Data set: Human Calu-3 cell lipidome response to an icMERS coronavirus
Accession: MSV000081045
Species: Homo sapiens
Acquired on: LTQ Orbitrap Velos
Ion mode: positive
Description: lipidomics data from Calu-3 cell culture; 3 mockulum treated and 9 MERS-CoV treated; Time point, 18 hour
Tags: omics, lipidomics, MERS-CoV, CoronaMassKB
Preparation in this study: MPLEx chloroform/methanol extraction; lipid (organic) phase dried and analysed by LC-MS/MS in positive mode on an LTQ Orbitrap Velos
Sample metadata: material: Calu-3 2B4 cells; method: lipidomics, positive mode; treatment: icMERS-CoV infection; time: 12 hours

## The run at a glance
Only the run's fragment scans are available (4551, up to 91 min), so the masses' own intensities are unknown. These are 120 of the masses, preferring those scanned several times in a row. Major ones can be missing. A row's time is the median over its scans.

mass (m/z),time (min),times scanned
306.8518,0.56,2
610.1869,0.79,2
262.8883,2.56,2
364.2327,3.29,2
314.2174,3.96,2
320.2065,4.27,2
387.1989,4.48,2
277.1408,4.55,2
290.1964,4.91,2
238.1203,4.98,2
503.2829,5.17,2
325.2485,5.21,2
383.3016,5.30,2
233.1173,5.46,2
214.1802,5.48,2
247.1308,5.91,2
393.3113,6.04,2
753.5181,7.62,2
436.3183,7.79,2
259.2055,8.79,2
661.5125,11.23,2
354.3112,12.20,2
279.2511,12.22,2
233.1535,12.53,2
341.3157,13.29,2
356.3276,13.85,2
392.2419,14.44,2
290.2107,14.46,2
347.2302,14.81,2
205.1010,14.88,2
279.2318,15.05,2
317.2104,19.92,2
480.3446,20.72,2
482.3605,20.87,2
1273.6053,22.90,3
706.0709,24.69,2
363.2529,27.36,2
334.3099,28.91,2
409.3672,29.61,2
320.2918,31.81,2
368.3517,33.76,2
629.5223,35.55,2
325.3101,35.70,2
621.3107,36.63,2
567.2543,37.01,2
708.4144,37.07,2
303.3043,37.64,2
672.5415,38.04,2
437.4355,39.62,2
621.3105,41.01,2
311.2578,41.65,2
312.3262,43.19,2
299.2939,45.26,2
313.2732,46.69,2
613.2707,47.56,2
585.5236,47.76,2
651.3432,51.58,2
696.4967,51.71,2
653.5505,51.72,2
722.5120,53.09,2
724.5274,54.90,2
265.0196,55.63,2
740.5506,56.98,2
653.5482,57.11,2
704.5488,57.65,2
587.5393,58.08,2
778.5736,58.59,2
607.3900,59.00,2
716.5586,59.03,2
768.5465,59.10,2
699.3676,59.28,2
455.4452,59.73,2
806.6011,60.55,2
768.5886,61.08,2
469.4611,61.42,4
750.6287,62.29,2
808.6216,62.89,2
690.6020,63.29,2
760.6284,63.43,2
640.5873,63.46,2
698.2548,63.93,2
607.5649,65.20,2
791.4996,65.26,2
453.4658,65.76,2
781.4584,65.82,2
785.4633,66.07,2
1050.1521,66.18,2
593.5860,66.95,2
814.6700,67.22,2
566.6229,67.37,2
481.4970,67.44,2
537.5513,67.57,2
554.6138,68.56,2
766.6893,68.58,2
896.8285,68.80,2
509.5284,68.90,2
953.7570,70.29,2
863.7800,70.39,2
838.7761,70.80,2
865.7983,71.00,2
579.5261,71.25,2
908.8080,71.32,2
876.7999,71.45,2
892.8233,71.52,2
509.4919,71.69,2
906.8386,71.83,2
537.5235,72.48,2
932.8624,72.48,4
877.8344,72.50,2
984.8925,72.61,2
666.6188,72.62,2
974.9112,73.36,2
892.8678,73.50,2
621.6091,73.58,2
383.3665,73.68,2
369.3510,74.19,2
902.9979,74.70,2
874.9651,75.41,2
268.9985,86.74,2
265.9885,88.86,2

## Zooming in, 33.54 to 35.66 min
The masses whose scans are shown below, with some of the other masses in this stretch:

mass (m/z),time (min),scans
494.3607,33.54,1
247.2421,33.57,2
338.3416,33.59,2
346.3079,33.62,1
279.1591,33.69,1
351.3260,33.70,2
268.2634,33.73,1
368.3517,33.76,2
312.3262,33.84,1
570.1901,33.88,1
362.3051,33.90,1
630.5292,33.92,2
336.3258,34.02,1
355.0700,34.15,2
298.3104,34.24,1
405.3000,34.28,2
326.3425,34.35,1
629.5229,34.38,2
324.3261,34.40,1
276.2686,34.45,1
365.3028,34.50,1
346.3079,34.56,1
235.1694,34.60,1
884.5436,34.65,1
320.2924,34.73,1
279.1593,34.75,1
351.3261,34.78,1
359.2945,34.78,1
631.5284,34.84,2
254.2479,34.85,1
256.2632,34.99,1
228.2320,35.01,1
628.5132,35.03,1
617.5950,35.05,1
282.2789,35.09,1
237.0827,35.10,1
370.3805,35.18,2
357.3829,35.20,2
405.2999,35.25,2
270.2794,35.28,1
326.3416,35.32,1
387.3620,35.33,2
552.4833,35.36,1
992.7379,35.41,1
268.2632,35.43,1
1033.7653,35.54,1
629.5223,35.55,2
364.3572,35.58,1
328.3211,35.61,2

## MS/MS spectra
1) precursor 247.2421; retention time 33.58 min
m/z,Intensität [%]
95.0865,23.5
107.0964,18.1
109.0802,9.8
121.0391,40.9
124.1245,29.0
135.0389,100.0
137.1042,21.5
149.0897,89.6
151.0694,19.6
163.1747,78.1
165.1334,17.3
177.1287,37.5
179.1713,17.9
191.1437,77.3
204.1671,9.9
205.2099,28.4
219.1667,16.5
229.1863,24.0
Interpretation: The ion is C18H31+. This scan alone may not settle the call. Much of the strong signal is not assigned to this ion.

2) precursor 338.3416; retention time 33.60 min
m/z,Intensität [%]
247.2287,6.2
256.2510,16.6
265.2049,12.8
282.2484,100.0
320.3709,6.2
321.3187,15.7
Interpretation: The ion is C22H44NO+. This scan alone may not settle the call. Much of the strong signal is not assigned to this ion.

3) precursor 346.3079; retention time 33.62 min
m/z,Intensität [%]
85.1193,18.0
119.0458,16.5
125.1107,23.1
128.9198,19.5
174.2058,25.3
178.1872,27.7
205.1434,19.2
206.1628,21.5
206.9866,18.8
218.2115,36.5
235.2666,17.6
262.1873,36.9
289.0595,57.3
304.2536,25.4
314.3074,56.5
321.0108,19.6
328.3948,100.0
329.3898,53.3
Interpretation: The ion is C21H41NNaO+. Another ion of the same compound would help confirm this. Much of the strong signal is not assigned to this ion.

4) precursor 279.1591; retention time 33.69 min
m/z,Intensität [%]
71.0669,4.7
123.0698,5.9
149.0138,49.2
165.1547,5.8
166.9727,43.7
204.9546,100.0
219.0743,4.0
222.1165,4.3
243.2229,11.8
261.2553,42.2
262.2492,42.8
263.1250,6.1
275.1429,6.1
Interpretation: Best ion formula, uncertain: C16H23O4+. This scan alone may not settle the call. Much of the strong signal is not assigned to this ion.

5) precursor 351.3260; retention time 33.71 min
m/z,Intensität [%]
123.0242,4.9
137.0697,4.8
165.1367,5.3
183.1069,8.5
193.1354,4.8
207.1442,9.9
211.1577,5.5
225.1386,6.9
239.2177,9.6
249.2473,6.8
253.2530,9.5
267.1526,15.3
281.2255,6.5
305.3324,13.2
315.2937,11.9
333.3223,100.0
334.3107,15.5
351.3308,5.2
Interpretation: Best ion formula, uncertain: C23H43O2+. This scan alone may not settle the call. Much of the strong signal is not assigned to this ion.

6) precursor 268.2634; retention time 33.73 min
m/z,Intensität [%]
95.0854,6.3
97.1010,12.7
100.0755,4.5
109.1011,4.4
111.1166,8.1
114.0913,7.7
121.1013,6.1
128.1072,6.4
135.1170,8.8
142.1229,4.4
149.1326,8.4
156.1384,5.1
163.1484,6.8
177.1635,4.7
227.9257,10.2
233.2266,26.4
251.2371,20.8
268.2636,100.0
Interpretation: Probably FA 17:1 amide, C17H33NO, as [M+H]+.
Peaks: 268.2636: C17H34NO+ precursor; 251.2371: C17H31O+ loss of NH3; 233.2266: C17H29+ loss of H2O + NH3; 156.1384: C9H18NO+ loss of C8H16; 142.1229: C8H16NO+ loss of C9H18; 135.1170: C10H15+; 128.1072: C7H14NO+ loss of C10H20; 121.1013: C9H13+; 114.0913: C6H12NO+ loss of C11H22; 111.1166: C8H15+ loss of C9H19NO; 109.1011: C8H13+ loss of C9H21NO; 100.0755: C5H10NO+ loss of C12H24; 97.1010: C7H13+ loss of C10H21NO; 95.0854: C7H11+ loss of C10H23NO

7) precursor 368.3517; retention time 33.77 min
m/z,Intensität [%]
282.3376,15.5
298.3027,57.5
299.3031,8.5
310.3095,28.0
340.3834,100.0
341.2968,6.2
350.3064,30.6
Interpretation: Best ion formula, uncertain: C23H46NO2+. Much of the strong signal is not assigned to this ion.

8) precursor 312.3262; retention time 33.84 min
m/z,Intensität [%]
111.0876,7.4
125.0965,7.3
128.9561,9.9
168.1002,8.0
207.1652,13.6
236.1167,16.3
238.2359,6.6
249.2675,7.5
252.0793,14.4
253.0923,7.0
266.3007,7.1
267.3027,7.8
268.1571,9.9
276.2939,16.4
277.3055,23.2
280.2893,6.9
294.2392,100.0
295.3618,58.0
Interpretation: Best ion formula, uncertain: C20H42NO+. This scan alone may not settle the call. Much of the strong signal is not assigned to this ion.

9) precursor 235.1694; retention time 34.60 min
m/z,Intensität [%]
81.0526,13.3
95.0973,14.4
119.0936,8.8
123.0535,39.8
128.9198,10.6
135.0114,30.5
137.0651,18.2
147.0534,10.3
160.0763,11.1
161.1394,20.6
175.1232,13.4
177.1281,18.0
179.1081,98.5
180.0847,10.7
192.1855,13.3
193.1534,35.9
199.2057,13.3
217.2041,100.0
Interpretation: Precursor loses C4H8 to 179.1081. Formula: undetermined. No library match.

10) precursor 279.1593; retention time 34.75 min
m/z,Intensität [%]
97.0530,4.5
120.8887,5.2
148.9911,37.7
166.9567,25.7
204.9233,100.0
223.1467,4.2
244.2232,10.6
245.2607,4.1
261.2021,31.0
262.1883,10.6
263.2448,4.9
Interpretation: The ion is C16H23O4+. This scan alone may not settle the call. Much of the strong signal is not assigned to this ion.

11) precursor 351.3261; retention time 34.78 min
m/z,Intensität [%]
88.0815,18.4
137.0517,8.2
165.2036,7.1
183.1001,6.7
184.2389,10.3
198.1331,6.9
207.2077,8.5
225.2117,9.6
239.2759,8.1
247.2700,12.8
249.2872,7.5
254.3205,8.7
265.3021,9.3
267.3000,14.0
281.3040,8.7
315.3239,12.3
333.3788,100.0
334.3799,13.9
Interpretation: Best ion formula, uncertain: C23H43O2+. This scan alone may not settle the call. Much of the strong signal is not assigned to this ion.

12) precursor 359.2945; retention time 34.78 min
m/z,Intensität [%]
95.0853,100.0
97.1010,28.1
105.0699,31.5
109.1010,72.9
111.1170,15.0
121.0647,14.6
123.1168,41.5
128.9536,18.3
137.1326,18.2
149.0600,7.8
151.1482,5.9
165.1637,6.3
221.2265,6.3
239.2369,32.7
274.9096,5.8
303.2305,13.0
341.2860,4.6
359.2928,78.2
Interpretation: The ion is C24H39O2+.
Peaks: 359.2928: C24H39O2+ precursor; 239.2369: C16H31O+ loss of C8H8O; 221.2265: C16H29+ loss of C8H10O2; 165.1637: C12H21+ loss of C12H18O2; 151.1482: C11H19+; 149.0600: C9H9O2+; 137.1326: C10H17+; 123.1168: C9H15+; 121.0647: C8H9O+; 111.1170: C8H15+; 109.1010: C8H13+; 105.0699: C8H9+; 97.1010: C7H13+; 95.0853: C7H11+

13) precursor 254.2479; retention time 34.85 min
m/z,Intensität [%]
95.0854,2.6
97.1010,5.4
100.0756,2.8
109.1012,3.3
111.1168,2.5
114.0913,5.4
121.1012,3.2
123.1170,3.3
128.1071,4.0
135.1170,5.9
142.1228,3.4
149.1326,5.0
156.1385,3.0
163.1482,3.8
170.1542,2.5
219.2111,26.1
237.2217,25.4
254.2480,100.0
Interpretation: Tentatively the lipid FA 16:1 amide (C16H31NO, [M+H]+).
Peaks: 254.2480: C16H32NO+ precursor; 237.2217: C16H29O+ loss of NH3; 219.2111: C16H27+ loss of H2O + NH3; 170.1542: C10H20NO+ loss of C6H12; 156.1385: C9H18NO+ loss of C7H14; 142.1228: C8H16NO+ loss of C8H16; 135.1170: C10H15+; 128.1071: C7H14NO+ loss of C9H18; 123.1170: C9H15+ loss of C7H17NO; 121.1012: C9H13+; 114.0913: C6H12NO+ loss of C10H20; 111.1168: C8H15+ loss of C8H17NO; 109.1012: C8H13+ loss of C8H19NO; 100.0756: C5H10NO+ loss of C11H22; 97.1010: C7H13+ loss of C9H19NO; 95.0854: C7H11+ loss of C9H21NO

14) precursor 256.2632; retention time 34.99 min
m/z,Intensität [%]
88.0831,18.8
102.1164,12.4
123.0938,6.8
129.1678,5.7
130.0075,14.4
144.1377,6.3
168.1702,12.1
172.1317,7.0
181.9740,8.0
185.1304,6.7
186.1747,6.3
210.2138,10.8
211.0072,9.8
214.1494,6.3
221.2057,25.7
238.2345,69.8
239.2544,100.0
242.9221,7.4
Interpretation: Best ion formula, uncertain: C16H34NO+. Much of the strong signal is not assigned to this ion.

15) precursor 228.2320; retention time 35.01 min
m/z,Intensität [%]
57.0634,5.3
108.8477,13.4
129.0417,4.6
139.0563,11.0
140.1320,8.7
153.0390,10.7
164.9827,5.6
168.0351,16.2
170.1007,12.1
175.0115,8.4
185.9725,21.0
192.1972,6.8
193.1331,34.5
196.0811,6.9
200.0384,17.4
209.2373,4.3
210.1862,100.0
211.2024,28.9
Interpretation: The ion is C14H30NO+. This scan alone may not settle the call. Much of the strong signal is not assigned to this ion.

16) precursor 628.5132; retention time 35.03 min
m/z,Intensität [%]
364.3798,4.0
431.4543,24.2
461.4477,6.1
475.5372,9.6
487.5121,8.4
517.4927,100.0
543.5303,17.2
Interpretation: Reads as inorganic or metal-containing ion. This scan alone may not settle the call.

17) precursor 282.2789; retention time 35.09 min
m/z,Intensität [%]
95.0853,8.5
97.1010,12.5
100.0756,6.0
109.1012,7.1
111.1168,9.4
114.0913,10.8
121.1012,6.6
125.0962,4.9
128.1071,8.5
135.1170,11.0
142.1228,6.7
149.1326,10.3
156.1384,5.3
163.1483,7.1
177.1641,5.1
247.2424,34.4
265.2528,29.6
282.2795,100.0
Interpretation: Tentatively the lipid FA 18:1 amide (C18H35NO, [M+H]+).
Peaks: 282.2795: C18H36NO+ precursor; 265.2528: C18H33O+ loss of NH3; 247.2424: C18H31+ loss of H2O + NH3; 156.1384: C9H18NO+ loss of C9H18; 149.1326: C11H17+; 142.1228: C8H16NO+ loss of C10H20; 135.1170: C10H15+; 128.1071: C7H14NO+ loss of C11H22; 125.0962: C8H13O+ loss of C10H23N; 121.1012: C9H13+; 114.0913: C6H12NO+ loss of C12H24; 111.1168: C8H15+ loss of C10H21NO; 109.1012: C8H13+ loss of C10H23NO; 100.0756: C5H10NO+ loss of C13H26; 97.1010: C7H13+ loss of C11H23NO; 95.0853: C7H11+ loss of C11H25NO

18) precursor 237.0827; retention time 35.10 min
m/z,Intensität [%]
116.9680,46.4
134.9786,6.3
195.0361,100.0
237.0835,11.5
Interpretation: Reads as inorganic or metal-containing ion.

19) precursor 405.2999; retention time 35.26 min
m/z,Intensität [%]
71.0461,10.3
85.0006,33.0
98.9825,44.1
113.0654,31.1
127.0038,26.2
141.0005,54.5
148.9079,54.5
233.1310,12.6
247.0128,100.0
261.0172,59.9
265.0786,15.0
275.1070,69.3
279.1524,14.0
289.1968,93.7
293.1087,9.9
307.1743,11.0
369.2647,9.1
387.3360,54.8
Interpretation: Best ion formula, uncertain: C25H41O4+. This scan alone may not settle the call. Much of the strong signal is not assigned to this ion.

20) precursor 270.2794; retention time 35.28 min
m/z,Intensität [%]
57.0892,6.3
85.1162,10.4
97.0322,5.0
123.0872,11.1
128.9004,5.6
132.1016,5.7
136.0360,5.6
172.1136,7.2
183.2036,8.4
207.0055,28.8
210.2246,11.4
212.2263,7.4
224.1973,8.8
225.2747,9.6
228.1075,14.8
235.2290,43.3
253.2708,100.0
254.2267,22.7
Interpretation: Best ion formula, uncertain: C17H36NO+. This scan alone may not settle the call. Much of the strong signal is not assigned to this ion.

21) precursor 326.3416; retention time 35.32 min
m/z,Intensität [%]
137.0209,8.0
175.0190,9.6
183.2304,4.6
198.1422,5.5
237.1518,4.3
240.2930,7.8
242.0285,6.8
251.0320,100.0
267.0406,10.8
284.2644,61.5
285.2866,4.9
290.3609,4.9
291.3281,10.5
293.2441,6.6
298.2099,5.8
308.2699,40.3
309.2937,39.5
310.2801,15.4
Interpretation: The ion is C21H44NO+. This scan alone may not settle the call.

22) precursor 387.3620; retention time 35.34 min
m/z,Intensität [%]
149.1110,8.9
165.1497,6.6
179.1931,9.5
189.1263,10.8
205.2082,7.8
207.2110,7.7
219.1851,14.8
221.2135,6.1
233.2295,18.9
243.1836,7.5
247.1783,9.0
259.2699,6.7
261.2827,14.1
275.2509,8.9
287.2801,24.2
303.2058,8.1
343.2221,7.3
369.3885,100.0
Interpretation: The ion is C27H47O+. This scan alone may not settle the call. Much of the strong signal is not assigned to this ion.

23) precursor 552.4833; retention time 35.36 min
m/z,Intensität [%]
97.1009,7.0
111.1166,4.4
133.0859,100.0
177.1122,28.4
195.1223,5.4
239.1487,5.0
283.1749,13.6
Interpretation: [M+NH4]+ of C30H62O7; a weak lead is CCCCCCCCCCCCCCCCCCOCCOCCOCCOCCOCCOCCO or something close to it. Likely class: Organooxygen compounds.
Peaks: 283.1749: C12H27O7+; 239.1487: C10H23O6+; 195.1223: C8H19O5+; 111.1166: C8H15+; 97.1009: C7H13+

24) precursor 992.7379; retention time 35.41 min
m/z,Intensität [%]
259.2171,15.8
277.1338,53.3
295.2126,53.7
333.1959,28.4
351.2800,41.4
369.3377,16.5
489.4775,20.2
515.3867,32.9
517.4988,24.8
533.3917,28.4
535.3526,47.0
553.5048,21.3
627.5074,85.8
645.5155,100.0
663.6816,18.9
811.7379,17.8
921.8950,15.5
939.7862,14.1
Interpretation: Best ion formula, uncertain: C57H102NO12+.
Peaks: 663.6816: C48H87+; 517.4988: C35H65O2+; 515.3867: C36H51O2+; 369.3377: C23H45O3+; 295.2126: C14H31O6+

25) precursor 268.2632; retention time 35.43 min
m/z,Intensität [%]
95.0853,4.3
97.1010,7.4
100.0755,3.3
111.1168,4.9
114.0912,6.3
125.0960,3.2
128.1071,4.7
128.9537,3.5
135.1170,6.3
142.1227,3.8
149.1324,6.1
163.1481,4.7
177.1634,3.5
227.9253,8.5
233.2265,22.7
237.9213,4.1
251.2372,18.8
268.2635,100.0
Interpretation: Probably FA 17:1 amide, C17H33NO, as [M+H]+.
Peaks: 268.2635: C17H34NO+ precursor; 251.2372: C17H31O+ loss of NH3; 233.2265: C17H29+ loss of H2O + NH3; 142.1227: C8H16NO+ loss of C9H18; 135.1170: C10H15+; 128.1071: C7H14NO+ loss of C10H20; 125.0960: C8H13O+ loss of C9H21N; 114.0912: C6H12NO+ loss of C11H22; 111.1168: C8H15+ loss of C9H19NO; 100.0755: C5H10NO+ loss of C12H24; 97.1010: C7H13+ loss of C10H21NO; 95.0853: C7H11+ loss of C10H23NO

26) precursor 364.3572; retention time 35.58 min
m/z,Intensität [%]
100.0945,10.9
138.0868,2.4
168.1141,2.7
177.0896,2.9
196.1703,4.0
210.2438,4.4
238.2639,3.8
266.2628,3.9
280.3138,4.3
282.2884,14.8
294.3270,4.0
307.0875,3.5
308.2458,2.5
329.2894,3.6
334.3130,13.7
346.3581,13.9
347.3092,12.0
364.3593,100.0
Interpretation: Best ion formula, uncertain: C24H46NO+. This scan alone may not settle the call.

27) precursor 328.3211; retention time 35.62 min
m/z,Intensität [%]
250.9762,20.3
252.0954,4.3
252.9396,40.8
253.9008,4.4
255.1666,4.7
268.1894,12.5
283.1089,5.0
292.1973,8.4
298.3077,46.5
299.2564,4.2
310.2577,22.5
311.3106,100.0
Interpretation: Best ion formula, uncertain: C20H42NO2+. Much of the strong signal is not assigned to this ion.

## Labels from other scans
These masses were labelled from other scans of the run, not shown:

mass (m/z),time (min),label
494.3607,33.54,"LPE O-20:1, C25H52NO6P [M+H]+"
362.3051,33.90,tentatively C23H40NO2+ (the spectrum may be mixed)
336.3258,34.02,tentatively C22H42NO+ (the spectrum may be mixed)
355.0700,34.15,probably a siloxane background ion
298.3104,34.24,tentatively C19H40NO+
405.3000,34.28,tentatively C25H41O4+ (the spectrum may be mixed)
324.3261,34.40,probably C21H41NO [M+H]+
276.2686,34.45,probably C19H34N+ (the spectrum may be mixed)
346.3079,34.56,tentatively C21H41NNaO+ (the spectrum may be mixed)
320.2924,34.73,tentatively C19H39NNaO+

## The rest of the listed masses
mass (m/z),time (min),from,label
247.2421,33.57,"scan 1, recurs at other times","probably C18H31+ (the spectrum may be mixed) (perhaps background, or a peak's tail)"
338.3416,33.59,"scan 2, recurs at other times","probably C22H44NO+ (the spectrum may be mixed) (perhaps background, or a peak's tail)"
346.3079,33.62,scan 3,probably C21H41NNaO+ (the spectrum may be mixed)
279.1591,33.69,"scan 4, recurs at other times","tentatively C16H23O4+ (the spectrum may be mixed) (perhaps background, or a peak's tail)"
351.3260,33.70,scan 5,tentatively C23H43O2+ (the spectrum may be mixed)
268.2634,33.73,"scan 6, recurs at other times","likely FA 17:1 amide, C17H33NO [M+H]+, usually a lab contaminant (perhaps background, or a peak's tail)"
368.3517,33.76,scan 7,tentatively C23H46NO2+ (the spectrum may be mixed)
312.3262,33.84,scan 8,tentatively C20H42NO+ (the spectrum may be mixed)
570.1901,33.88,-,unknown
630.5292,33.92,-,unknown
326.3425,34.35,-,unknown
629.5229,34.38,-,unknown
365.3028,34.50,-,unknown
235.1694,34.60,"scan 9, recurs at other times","unknown (perhaps background, or a peak's tail)"
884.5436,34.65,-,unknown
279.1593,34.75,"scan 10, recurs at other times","probably C16H23O4+ (the spectrum may be mixed) (perhaps background, or a peak's tail)"
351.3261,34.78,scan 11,tentatively C23H43O2+ (the spectrum may be mixed)
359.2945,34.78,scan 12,C24H39O2+
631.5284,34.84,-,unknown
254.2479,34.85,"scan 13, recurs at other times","tentatively FA 16:1 amide, C16H31NO [M+H]+ (perhaps background, or a peak's tail)"
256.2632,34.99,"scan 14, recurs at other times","tentatively C16H34NO+ (the spectrum may be mixed) (perhaps background, or a peak's tail)"
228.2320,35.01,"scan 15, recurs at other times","probably C14H30NO+ (the spectrum may be mixed) (perhaps background, or a peak's tail)"
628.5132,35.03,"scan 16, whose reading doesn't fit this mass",unknown
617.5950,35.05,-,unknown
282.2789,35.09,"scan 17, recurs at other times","tentatively FA 18:1 amide, C18H35NO [M+H]+, usually a lab contaminant (perhaps background, or a peak's tail)"
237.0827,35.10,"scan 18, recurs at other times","probably an inorganic or metal-containing ion (perhaps background, or a peak's tail)"
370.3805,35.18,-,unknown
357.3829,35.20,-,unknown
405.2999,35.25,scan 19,tentatively C25H41O4+ (the spectrum may be mixed)
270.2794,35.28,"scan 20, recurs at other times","tentatively C17H36NO+ (the spectrum may be mixed) (perhaps background, or a peak's tail)"
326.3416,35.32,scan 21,probably C21H44NO+
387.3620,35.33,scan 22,probably C27H47O+ (the spectrum may be mixed)
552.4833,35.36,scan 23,"tentatively CCCCCCCCCCCCCCCCCCOCCOCCOCCOCCOCCOCCO or an isomer, C30H62O7 [M+NH4]+, usually a lab contaminant"
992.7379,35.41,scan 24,tentatively C57H102NO12+
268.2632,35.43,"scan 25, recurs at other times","likely FA 17:1 amide, C17H33NO [M+H]+, usually a lab contaminant (perhaps background, or a peak's tail)"
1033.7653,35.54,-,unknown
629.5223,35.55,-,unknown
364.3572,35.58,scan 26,tentatively C24H46NO+
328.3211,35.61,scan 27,tentatively C20H42NO2+ (the spectrum may be mixed)